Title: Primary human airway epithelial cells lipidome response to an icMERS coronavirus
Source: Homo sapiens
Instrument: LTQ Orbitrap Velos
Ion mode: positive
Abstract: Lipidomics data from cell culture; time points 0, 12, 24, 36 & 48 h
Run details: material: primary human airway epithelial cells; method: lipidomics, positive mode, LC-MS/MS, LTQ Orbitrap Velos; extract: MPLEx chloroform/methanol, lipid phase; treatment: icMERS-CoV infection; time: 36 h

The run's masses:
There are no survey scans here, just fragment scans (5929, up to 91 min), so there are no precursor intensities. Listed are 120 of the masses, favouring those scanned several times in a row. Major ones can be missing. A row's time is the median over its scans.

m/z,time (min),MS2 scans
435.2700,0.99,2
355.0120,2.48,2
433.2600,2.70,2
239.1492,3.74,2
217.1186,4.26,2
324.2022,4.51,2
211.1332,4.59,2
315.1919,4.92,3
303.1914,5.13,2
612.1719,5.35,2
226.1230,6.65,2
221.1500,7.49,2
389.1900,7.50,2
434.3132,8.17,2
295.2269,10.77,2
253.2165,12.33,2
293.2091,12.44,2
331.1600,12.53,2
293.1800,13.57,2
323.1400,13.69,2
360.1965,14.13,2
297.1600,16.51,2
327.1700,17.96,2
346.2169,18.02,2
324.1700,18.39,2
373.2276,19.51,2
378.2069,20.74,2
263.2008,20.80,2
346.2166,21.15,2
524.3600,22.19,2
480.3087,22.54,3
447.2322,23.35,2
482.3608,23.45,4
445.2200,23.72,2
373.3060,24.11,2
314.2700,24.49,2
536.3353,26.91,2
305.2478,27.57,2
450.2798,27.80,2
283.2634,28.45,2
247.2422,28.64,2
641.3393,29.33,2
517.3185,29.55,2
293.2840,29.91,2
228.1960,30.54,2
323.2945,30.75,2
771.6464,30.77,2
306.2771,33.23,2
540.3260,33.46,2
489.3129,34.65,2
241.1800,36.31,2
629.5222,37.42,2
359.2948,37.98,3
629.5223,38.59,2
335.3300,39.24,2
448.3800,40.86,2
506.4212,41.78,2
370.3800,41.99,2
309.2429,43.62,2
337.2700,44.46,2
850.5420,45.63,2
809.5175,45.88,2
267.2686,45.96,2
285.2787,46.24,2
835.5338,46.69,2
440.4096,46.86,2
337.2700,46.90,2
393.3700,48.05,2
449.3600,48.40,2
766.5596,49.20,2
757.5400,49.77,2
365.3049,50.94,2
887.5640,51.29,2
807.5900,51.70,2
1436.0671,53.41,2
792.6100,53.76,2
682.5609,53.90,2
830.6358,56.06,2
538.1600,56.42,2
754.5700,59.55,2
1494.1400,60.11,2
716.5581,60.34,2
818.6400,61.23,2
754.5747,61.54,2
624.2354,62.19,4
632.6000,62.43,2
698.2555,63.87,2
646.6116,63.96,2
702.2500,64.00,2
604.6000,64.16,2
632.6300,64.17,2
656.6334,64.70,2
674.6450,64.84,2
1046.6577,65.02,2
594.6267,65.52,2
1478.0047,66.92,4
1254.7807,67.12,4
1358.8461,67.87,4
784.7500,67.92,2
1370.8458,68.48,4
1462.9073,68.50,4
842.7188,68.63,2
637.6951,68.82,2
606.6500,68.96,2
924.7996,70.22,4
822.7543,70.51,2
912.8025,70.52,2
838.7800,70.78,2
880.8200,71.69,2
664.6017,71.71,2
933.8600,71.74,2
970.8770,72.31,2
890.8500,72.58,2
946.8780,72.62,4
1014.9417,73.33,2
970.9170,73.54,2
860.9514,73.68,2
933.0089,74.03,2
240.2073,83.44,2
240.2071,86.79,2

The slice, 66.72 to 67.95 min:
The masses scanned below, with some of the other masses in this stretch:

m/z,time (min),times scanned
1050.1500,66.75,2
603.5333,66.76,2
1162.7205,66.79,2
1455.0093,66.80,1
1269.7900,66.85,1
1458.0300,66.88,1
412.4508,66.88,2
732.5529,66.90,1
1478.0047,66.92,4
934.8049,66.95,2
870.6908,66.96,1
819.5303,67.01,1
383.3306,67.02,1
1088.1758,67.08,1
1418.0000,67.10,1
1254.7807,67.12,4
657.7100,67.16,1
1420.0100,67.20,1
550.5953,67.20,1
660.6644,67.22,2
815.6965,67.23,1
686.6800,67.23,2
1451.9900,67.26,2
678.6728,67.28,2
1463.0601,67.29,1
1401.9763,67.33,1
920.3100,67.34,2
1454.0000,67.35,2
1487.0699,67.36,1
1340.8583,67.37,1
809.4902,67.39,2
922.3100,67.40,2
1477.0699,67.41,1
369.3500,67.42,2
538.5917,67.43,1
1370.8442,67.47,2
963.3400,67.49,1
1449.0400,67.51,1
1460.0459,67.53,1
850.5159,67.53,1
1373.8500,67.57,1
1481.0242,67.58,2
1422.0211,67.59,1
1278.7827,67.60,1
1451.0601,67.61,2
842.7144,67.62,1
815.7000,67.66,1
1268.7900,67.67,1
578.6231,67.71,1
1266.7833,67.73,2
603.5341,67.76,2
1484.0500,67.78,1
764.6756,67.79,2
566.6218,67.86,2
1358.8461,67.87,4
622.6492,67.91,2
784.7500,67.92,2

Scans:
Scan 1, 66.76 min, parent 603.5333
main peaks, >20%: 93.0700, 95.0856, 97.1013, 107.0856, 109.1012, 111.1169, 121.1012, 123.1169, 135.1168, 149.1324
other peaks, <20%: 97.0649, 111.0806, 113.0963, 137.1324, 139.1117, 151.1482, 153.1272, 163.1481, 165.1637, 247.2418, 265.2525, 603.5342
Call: Likely formula C39H72O5 ([M+H-H2O]+, ion C39H71O4+).

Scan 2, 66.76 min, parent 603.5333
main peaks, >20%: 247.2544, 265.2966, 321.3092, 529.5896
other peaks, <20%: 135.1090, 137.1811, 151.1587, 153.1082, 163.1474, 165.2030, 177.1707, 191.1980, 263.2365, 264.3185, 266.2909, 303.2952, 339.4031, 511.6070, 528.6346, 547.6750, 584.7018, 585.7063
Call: Tentative composition C39H71O4+.

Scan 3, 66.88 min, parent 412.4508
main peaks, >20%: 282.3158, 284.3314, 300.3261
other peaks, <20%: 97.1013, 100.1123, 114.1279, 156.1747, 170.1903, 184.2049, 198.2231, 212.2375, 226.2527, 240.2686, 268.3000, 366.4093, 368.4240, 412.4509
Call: Likely formula C27H58NO ([M]+, ion C27H58NO+).

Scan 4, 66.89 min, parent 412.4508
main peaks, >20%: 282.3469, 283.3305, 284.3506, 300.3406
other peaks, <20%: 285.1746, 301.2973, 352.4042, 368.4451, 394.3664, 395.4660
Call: Ion formula C27H58NO+; adduct and structure open. This scan alone may not settle the call. Some main peaks are unassigned, so the spectrum may be mixed.

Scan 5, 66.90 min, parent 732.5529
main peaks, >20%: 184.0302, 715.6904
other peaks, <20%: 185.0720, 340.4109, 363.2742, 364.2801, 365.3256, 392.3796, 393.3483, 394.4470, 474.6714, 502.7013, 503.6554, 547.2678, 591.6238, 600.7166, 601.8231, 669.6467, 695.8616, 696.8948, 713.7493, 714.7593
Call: A weak lead: PC 32:1, C40H78NO8P, [M+H]+.

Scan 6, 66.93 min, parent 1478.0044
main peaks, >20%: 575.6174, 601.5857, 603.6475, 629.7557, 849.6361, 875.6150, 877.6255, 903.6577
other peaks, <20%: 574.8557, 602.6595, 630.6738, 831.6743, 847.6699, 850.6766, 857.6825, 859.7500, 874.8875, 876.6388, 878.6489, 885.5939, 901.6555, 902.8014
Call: Tentative composition C81H148NaO17P2+. This scan alone may not settle the call. Some main peaks are unassigned, so the spectrum may be mixed.

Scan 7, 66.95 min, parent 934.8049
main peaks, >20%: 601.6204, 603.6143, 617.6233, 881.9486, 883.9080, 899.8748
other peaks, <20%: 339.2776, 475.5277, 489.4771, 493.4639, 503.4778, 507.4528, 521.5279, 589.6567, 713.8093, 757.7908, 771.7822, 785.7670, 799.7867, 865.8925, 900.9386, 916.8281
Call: Tentative composition C57H108NO8+. This scan alone may not settle the call. Some main peaks are unassigned, so the spectrum may be mixed.

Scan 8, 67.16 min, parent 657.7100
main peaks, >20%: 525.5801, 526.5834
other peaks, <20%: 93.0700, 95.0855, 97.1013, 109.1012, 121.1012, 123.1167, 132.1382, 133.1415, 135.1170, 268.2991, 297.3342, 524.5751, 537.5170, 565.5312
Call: Likely inorganic or metal-containing ion.

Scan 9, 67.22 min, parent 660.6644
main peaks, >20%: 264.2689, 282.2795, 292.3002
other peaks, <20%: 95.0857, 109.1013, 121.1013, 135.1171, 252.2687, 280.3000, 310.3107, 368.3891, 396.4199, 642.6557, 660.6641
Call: Lipid: Cer 44:1;O2 (C44H87NO3, [M+H-H2O]+).

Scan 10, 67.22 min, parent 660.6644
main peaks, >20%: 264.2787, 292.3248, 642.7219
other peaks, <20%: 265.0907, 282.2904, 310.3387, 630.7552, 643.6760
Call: Ion formula C44H86NO2+; adduct and structure open. This scan alone may not settle the call. Some main peaks are unassigned, so the spectrum may be mixed.

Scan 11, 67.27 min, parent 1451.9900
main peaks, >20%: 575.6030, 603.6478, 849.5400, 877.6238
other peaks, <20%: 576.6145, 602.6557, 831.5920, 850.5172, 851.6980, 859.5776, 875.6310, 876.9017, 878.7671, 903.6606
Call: Tentative composition C79H146NaO17P2+. This scan alone may not settle the call. Some main peaks are unassigned, so the spectrum may be mixed.

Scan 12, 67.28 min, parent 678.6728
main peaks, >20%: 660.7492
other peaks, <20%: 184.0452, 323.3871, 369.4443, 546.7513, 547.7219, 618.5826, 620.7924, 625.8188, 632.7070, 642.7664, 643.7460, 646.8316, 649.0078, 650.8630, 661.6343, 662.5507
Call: Tentative composition C44H88NO3+. This scan alone may not settle the call.

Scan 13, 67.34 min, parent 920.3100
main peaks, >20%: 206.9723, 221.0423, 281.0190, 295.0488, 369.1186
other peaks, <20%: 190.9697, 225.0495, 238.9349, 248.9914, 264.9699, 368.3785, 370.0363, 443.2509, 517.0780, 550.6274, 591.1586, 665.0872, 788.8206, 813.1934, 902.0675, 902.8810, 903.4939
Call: Likely siloxane background ion. This scan alone may not settle the call.

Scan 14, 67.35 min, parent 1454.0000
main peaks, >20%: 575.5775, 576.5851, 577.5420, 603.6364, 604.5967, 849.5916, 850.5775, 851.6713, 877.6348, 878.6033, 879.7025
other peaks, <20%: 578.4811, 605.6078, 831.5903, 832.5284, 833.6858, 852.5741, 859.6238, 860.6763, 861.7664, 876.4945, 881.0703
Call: Tentative composition C79H146NaO17P2+. What was isolated is the M+2 isotope of that ion.

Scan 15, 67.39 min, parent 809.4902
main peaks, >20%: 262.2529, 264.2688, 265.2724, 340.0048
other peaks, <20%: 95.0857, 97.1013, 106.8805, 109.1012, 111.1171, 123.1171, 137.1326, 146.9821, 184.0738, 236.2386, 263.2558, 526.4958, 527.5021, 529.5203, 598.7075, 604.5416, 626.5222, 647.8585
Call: Low-mass fragments fit 123.1171 C9H15+, 111.1171 C8H15+, 109.1012 C8H13+, 97.1013 C7H13+, 95.0857 C7H11+.

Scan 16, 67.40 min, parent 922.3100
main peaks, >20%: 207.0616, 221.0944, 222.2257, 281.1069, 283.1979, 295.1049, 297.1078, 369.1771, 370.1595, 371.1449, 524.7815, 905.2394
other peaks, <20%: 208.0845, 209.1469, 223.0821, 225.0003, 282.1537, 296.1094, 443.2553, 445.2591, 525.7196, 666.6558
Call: Likely siloxane background ion. This scan alone may not settle the call.

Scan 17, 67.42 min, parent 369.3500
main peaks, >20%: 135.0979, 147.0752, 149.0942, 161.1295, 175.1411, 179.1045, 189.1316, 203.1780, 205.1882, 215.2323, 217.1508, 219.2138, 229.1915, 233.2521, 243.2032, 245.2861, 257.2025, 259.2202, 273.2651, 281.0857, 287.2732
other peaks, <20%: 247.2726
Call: Ion formula C27H45+; adduct and structure open. This scan alone may not settle the call. Some main peaks are unassigned, so the spectrum may be mixed.

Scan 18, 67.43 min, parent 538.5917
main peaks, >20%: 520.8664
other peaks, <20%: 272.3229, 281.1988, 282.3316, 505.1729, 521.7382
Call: Ion formula C36H76NO+; adduct and structure open. This scan alone may not settle the call.

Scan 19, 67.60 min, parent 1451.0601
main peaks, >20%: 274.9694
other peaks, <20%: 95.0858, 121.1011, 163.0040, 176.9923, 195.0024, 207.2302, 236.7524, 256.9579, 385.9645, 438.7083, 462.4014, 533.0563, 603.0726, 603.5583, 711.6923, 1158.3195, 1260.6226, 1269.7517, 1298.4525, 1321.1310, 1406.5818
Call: Low-mass fragments fit 121.1011 C9H13+, 95.0858 C7H11+.

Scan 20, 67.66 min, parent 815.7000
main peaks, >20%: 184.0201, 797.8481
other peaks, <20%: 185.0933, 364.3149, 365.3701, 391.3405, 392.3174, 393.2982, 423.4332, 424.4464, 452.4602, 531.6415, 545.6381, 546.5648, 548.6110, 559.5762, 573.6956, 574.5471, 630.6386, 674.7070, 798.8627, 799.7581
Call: Tentative composition C47H96N2O6P+.

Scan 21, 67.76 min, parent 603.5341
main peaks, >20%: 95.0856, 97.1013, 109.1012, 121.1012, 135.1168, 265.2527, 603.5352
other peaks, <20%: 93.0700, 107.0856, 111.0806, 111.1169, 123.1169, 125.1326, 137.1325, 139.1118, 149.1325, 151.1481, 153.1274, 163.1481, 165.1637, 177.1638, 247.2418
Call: Ion formula C39H71O4+; adduct and structure open.

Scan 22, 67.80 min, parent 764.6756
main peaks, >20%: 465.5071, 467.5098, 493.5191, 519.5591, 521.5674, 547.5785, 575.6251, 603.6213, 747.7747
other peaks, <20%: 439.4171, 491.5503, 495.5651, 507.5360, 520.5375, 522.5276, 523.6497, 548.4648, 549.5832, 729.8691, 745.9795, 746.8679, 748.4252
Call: Tentative composition C47H90NO6+.

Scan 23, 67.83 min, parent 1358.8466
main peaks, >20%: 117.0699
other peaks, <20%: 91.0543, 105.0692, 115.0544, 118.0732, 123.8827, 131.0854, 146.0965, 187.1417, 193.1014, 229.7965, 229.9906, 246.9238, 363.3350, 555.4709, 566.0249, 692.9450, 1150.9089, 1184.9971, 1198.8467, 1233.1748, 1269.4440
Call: Low-mass fragments fit 131.0854 C10H11+, 117.0699 C9H9+, 115.0544 C9H7+, 91.0543 C7H7+. Possible markers: 91.0543 (benzyl or tropylium).

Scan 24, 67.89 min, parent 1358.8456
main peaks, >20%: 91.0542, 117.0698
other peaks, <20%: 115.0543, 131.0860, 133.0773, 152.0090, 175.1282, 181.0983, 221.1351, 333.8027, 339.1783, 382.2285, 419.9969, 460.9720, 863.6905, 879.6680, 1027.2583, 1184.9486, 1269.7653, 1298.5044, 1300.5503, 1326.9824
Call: Low-mass fragments fit 117.0698 C9H9+, 115.0543 C9H7+, 91.0542 C7H7+. Possible markers: 91.0542 (benzyl or tropylium).

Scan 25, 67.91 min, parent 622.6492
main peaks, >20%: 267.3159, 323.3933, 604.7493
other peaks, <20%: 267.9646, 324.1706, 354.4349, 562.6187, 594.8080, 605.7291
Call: Tentative composition C41H84NO2+. This scan alone may not settle the call. Some main peaks are unassigned, so the spectrum may be mixed.

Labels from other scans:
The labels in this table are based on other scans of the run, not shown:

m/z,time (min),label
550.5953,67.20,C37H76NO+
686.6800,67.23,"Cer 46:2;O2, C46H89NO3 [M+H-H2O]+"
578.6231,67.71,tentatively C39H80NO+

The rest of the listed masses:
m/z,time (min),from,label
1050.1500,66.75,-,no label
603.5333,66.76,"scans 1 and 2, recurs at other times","probably C39H72O5 [M+H-H2O]+ (perhaps background, or a peak's tail)"
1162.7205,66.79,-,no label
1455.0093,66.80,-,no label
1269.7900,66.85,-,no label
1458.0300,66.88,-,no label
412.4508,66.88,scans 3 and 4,probably C27H58NO [M]+
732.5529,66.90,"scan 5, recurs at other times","tentatively PC 32:1, C40H78NO8P [M+H]+ (perhaps background, or a peak's tail)"
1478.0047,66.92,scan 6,tentatively C81H148NaO17P2+ (the spectrum may be mixed)
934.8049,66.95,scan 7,tentatively C57H108NO8+ (the spectrum may be mixed)
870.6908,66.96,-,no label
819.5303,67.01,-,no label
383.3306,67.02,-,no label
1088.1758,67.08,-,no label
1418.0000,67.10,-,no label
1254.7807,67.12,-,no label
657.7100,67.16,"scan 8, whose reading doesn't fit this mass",no label
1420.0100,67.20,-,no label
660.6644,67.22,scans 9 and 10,"Cer 44:1;O2, C44H87NO3 [M+H-H2O]+"
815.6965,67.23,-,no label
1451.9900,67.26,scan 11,tentatively C79H146NaO17P2+ (the spectrum may be mixed)
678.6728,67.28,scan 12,tentatively C44H88NO3+
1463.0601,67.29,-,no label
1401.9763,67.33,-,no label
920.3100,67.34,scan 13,probably a siloxane background ion
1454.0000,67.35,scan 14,perhaps an isotope peak of C79H146NaO17P2+
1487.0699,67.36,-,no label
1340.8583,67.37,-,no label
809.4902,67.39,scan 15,no label
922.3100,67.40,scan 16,probably a siloxane background ion
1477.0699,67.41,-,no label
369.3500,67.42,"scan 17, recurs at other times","probably C27H45+ (the spectrum may be mixed) (perhaps background, or a peak's tail)"
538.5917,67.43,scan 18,probably C36H76NO+
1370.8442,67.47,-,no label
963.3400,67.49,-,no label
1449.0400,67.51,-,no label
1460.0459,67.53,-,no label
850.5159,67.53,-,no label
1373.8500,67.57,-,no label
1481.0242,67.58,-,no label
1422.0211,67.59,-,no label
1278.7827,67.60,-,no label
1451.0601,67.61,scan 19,no label
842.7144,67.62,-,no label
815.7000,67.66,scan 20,tentatively C47H96N2O6P+
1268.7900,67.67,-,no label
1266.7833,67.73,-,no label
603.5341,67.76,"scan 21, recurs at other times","C39H71O4+ (perhaps background, or a peak's tail)"
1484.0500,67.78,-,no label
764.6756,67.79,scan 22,tentatively C47H90NO6+
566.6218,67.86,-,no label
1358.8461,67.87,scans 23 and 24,no label
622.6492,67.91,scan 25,tentatively C41H84NO2+ (the spectrum may be mixed)
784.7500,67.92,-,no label